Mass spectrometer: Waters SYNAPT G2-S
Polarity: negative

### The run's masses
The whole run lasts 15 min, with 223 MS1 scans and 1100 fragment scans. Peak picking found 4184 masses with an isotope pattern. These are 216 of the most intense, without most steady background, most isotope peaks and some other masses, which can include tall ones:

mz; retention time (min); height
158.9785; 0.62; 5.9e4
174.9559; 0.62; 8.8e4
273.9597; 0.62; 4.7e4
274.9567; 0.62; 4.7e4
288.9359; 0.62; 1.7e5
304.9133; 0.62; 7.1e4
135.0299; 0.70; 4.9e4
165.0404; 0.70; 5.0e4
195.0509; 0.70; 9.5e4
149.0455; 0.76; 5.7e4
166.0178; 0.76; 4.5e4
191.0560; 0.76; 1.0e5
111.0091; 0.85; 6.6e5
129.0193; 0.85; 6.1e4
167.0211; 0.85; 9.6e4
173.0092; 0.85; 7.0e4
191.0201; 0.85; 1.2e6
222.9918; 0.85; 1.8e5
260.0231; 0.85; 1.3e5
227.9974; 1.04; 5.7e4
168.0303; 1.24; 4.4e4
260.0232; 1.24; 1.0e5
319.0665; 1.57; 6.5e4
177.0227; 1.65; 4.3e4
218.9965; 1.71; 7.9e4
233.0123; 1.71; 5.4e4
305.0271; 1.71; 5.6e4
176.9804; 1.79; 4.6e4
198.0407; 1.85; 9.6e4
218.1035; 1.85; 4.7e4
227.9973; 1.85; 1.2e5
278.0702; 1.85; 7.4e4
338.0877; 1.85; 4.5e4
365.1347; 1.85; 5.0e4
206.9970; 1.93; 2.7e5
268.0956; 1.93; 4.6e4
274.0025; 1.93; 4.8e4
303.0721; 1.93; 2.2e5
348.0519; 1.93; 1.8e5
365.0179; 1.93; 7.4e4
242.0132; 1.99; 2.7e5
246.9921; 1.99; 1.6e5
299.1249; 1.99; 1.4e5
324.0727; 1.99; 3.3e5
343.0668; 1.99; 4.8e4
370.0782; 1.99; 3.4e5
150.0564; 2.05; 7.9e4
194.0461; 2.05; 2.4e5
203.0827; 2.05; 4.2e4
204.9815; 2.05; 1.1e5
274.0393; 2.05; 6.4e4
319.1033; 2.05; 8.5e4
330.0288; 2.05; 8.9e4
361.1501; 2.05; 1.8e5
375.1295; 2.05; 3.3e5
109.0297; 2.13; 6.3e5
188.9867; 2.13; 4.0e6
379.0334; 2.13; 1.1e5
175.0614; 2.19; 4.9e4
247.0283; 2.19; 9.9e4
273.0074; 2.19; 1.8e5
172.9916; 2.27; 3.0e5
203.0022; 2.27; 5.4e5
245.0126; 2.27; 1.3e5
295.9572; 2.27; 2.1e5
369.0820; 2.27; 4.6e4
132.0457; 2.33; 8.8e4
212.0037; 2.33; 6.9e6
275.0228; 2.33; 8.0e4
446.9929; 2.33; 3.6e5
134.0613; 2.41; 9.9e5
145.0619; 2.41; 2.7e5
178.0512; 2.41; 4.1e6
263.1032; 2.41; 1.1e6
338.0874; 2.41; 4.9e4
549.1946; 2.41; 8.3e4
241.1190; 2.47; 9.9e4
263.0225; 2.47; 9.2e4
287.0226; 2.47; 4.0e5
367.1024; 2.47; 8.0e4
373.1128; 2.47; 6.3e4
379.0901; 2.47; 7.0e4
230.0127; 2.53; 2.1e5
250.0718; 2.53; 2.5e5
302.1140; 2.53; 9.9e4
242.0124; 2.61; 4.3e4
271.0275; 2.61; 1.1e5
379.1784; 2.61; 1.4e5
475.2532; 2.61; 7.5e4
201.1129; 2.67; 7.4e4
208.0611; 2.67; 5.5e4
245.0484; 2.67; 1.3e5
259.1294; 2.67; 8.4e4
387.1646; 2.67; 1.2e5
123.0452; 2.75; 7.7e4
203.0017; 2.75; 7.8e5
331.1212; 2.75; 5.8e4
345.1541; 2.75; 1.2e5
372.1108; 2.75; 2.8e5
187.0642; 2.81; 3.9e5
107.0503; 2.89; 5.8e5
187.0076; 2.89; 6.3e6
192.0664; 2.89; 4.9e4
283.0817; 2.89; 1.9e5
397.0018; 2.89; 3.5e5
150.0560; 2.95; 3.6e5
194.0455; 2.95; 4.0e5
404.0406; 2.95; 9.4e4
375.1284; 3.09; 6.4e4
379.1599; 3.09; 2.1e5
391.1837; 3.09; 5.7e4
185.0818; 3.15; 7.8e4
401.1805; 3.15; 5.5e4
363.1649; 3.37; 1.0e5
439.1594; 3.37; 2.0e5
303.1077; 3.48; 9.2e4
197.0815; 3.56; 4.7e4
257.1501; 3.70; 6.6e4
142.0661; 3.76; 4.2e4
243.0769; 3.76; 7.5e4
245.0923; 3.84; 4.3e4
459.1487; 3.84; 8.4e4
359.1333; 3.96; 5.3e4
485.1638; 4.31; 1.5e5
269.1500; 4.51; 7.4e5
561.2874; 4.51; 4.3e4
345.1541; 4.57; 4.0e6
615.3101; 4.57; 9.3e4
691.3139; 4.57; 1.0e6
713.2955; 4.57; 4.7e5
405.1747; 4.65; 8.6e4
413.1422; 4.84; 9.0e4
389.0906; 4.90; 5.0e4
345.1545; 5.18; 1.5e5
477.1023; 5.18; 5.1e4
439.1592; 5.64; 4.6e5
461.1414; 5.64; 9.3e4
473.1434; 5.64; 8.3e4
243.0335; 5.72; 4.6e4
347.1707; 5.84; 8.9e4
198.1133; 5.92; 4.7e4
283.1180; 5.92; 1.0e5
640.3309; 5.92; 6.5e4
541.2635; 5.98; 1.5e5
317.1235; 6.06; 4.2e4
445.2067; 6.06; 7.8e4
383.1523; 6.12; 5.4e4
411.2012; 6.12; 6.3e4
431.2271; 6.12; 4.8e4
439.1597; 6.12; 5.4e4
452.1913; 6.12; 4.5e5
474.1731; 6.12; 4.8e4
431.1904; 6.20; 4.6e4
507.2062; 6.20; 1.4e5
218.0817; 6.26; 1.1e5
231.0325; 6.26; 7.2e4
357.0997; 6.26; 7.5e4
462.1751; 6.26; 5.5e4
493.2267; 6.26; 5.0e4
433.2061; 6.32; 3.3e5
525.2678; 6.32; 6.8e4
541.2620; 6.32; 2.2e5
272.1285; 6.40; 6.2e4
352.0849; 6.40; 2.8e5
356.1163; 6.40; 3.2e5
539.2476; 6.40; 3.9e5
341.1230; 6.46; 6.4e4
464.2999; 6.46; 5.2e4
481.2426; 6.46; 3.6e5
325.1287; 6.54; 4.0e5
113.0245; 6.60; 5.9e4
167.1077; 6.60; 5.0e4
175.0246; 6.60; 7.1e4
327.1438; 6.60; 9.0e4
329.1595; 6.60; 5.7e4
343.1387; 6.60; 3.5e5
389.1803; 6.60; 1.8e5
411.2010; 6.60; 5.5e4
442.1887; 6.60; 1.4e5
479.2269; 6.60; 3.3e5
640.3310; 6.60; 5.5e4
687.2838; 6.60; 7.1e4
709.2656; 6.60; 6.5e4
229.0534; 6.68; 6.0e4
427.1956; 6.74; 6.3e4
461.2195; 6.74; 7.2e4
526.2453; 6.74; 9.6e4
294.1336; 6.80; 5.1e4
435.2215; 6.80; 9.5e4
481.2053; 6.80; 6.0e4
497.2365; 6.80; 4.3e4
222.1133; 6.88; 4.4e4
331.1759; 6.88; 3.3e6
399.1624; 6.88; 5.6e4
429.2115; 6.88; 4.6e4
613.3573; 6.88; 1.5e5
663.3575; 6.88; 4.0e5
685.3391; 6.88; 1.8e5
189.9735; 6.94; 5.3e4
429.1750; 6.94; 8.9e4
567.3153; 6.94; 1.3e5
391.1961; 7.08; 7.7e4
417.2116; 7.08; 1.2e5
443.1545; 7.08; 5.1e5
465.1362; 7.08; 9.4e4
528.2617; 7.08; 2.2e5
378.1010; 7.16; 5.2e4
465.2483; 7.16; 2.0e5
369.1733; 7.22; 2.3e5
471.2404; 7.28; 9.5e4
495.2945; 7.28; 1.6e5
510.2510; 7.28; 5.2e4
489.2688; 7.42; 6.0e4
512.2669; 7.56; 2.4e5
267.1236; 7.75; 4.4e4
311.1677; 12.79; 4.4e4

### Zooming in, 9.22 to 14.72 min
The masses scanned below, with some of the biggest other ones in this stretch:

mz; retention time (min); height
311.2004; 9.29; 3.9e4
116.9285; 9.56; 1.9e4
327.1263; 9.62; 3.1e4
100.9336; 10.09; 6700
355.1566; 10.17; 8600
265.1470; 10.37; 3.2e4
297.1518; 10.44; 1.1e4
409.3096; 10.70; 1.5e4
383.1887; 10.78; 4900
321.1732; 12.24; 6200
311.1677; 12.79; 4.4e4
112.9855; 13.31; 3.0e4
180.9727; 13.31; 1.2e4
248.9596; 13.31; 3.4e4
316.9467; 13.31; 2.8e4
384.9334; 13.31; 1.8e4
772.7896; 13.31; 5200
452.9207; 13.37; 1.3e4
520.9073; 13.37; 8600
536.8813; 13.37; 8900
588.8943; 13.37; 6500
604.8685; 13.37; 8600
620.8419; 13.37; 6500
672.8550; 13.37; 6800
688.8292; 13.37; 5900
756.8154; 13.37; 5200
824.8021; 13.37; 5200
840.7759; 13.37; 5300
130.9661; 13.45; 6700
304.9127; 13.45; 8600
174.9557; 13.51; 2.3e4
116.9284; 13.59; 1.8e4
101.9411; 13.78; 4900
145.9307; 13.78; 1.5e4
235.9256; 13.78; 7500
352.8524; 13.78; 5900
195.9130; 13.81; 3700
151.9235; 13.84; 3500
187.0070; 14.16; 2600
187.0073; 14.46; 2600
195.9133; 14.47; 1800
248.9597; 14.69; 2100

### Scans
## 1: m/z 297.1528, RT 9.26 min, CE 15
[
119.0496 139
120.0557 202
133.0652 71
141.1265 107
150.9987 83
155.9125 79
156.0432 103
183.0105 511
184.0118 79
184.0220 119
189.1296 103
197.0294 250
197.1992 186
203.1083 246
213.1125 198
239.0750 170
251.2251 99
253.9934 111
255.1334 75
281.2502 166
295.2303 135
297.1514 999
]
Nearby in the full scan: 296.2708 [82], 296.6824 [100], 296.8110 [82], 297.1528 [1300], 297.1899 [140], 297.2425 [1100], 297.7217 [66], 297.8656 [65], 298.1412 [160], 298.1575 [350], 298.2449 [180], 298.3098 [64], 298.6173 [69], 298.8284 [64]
Ion formula C16H25O3S-; adduct and structure open. A better scan would help confirm this. The spectrum may be mixed.

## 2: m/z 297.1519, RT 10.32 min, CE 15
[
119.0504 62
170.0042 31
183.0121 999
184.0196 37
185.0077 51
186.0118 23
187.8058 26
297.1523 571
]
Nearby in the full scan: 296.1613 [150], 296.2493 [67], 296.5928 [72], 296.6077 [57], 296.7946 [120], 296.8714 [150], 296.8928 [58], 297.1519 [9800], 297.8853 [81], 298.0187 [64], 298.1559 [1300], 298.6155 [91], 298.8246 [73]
Ion C16H25O3S-, likely [M-H]- of C16H26O3S; structure open. Estimated probability 0.96. Class: Benzene and substituted derivatives.
Chance of each structure for C16H26O3S [M-H]-:
4-decan-3-ylbenzenesulfonic acid, CCCCCCCC(CC)c1ccc(S(=O)(=O)O)cc1, p=18%
4-decan-2-ylbenzenesulfonic acid, CCCCCCCCC(C)c1ccc(S(=O)(=O)O)cc1, p=7%
4-decylbenzenesulfonic acid, CCCCCCCCCCc1ccc(S(=O)(=O)O)cc1, p=5%
4-decan-5-ylbenzenesulfonic acid, CCCCCC(CCCC)c1ccc(S(=O)(=O)O)cc1, p=4%
C10-LAS, CCCCCCC(CCC)c1ccc(S(=O)(=O)O)cc1, p=4%
something else, p=62%
Peaks:
297.1523 precursor
183.0121 C8H7O3S-
119.0504 C8H7O-

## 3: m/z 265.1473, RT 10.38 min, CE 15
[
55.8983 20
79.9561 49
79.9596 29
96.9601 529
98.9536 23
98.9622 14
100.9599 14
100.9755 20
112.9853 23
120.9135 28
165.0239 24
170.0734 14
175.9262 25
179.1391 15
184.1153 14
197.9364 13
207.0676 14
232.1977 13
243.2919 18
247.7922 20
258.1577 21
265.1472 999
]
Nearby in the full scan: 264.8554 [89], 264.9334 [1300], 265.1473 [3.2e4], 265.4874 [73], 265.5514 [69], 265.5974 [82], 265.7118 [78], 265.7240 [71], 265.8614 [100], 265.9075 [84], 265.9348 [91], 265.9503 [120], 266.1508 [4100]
Ion C12H25O4S-, likely [M-H]- of C12H26O4S; structure open. Estimated probability 0.99.
Chance of each structure for C12H26O4S [M-H]-:
Dodecyl sulfate, CCCCCCCCCCCCOS(=O)(=O)O, p=24%
2-butyloctyl hydrogen sulfate, CCCCCCC(CCCC)COS(=O)(=O)O, p=5%
7-methylundecyl hydrogen sulfate, CCCCC(C)CCCCCCOS(=O)(=O)O, p=4%
something else, p=67%
Peaks:
265.1472 precursor
165.0239 C5H9O4S-
96.9601 HO4S-

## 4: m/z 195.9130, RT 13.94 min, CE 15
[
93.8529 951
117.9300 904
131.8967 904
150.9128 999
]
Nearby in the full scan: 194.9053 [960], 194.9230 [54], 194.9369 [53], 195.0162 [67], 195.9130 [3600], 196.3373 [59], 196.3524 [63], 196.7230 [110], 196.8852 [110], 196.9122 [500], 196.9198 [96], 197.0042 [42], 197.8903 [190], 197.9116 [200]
Ion formula C5HCl3NO-; adduct and structure open. A better scan would help confirm this. Much of the strong signal is not assigned to this ion.

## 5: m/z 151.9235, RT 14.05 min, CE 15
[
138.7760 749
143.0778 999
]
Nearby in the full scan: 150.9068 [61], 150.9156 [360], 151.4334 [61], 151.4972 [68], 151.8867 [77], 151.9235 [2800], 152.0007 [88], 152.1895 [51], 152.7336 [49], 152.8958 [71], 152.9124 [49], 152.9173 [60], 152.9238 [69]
Reads as inorganic or metal-containing ion. A better scan would help confirm this. Estimated probability 0.78.

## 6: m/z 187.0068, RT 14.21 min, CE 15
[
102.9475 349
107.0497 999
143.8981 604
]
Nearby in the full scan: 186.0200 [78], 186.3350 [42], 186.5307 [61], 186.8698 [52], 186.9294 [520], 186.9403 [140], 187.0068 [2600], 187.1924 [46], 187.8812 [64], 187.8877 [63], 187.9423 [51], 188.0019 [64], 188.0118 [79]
Ion C7H7O4S-, likely [M-H]- of C7H8O4S; structure open. Estimated probability 0.82.
Chance of each structure for C7H8O4S [M-H]-:
p-Cresol sulfate, Cc1ccc(OS(=O)(=O)O)cc1, p=26%
o-cresol sulfate, Cc1ccccc1OS(=O)(=O)O, p=8%
something else, p=66%
Peaks:
107.0497 C7H7O- (loss of SO3)

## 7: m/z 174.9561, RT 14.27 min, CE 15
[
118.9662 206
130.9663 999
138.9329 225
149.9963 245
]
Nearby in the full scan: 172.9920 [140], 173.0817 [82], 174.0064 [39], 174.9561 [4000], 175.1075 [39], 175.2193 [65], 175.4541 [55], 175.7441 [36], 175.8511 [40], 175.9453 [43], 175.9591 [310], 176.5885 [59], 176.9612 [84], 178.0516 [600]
Reads as inorganic or metal-containing ion. A better scan would help confirm this. Estimated probability 0.78.

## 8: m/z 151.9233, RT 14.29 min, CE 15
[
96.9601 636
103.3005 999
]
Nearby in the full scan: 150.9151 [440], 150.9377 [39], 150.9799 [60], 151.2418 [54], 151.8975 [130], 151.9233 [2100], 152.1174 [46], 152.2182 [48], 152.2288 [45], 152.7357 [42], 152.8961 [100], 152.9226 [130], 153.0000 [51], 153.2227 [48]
Reads as inorganic or metal-containing ion. A better scan would help confirm this. Estimated probability 0.74.

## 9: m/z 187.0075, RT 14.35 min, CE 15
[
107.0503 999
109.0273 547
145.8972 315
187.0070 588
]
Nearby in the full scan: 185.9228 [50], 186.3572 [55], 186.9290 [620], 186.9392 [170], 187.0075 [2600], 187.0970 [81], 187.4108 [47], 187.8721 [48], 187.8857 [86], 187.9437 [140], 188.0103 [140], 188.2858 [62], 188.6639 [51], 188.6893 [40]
Ion C7H7O4S-, likely [M-H]- of C7H8O4S; structure open. Estimated probability 0.89.
Chance of each structure for C7H8O4S [M-H]-:
p-Cresol sulfate, Cc1ccc(OS(=O)(=O)O)cc1, p=26%
o-cresol sulfate, Cc1ccccc1OS(=O)(=O)O, p=9%
something else, p=65%
Peaks:
187.0070 precursor
107.0503 C7H7O- (loss of SO3)

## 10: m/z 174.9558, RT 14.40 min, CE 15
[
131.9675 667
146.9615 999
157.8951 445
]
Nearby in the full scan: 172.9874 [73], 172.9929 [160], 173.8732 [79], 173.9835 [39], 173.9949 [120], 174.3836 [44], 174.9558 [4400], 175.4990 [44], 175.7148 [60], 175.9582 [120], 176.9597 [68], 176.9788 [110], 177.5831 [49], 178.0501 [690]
Reads as inorganic or metal-containing ion. A better scan would help confirm this. Estimated probability 0.78.

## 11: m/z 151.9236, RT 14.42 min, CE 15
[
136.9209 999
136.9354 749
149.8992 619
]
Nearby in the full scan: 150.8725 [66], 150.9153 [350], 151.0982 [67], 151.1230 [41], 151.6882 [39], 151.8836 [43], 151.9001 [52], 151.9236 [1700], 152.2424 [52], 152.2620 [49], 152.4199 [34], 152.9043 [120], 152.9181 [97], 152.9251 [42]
Reads as inorganic or metal-containing ion. A better scan would help confirm this. Estimated probability 0.78.

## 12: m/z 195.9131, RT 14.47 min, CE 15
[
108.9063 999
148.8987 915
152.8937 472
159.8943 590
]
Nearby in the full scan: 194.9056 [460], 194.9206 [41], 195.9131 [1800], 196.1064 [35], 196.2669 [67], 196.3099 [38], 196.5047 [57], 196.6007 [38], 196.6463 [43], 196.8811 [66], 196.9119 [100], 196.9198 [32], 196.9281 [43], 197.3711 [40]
Ion formula probably C5HCl3NO-. A better scan would help confirm this. Much of the strong signal is not assigned to this ion.

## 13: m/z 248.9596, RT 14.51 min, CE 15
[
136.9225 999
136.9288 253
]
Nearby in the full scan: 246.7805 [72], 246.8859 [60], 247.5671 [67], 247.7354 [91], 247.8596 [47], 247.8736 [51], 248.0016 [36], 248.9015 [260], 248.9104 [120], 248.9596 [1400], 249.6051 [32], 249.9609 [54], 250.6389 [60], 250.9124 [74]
Reads as inorganic or metal-containing ion. A better scan would help confirm this. Estimated probability 0.78.

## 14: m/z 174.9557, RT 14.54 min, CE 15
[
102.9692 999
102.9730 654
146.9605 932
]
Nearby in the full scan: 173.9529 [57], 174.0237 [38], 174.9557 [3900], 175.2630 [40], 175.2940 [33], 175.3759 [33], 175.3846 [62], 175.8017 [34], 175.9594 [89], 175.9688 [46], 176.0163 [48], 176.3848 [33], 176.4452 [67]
Reads as inorganic or metal-containing ion. A better scan would help confirm this. Estimated probability 0.78.

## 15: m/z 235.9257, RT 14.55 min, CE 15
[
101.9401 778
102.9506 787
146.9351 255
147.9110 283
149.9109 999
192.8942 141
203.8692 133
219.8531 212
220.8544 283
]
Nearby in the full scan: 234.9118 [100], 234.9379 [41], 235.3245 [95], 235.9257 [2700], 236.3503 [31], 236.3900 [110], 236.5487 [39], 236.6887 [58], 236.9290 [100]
Reads as inorganic or metal-containing ion. A better scan would help confirm this. Estimated probability 0.78.

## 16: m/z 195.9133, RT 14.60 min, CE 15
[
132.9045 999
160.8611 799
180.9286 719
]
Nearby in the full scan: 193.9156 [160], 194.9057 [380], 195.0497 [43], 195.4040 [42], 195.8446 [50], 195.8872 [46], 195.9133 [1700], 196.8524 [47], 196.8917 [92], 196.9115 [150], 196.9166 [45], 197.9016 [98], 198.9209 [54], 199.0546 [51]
Reads as inorganic or metal-containing ion. A better scan would help confirm this. Estimated probability 0.78.

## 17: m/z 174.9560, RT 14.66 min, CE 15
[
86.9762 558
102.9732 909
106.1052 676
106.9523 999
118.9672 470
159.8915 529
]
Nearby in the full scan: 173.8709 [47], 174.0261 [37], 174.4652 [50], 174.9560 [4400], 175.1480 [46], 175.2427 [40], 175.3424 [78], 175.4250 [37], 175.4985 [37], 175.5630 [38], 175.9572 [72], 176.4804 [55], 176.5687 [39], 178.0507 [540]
Reads as inorganic or metal-containing ion. A better scan would help confirm this. Estimated probability 0.73.

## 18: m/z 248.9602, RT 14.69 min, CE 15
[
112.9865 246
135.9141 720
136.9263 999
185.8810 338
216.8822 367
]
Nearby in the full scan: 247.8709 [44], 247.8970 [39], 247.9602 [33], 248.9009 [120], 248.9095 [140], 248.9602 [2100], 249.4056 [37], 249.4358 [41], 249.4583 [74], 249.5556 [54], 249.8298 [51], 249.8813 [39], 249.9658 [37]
Reads as inorganic or metal-containing ion. A better scan would help confirm this. Estimated probability 0.75.

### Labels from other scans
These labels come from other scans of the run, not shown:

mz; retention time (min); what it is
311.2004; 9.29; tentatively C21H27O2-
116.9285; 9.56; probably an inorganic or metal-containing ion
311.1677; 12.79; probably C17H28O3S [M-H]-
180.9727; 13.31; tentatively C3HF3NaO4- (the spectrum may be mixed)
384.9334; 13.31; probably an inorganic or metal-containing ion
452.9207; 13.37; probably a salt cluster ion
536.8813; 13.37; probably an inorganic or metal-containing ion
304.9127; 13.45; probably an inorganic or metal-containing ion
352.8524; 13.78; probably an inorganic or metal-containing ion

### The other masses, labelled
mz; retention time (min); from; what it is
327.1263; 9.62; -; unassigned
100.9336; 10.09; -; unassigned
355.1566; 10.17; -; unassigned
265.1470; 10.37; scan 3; probably C12H26O4S [M-H]-
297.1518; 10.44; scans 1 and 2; probably C16H26O3S [M-H]-
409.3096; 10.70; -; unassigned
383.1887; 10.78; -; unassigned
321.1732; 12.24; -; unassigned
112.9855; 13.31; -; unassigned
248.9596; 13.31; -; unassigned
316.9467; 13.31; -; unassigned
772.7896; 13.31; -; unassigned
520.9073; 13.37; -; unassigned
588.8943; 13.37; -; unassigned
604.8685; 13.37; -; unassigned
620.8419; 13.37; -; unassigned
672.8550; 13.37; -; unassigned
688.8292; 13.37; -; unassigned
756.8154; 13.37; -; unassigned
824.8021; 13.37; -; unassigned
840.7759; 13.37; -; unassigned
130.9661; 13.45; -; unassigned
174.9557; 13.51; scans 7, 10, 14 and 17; probably an inorganic or metal-containing ion
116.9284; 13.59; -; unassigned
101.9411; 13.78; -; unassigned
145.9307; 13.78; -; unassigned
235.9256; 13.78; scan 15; probably an inorganic or metal-containing ion
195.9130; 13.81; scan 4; probably C5HCl3NO- (the spectrum may be mixed)
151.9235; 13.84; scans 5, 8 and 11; probably an inorganic or metal-containing ion
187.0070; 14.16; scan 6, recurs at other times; probably C7H8O4S [M-H]- (perhaps background, or a peak's tail)
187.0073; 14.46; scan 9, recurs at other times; probably C7H8O4S [M-H]- (perhaps background, or a peak's tail)
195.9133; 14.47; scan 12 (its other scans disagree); tentatively C5HCl3NO- (the spectrum may be mixed)
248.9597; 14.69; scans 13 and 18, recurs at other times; probably an inorganic or metal-containing ion (perhaps background, or a peak's tail)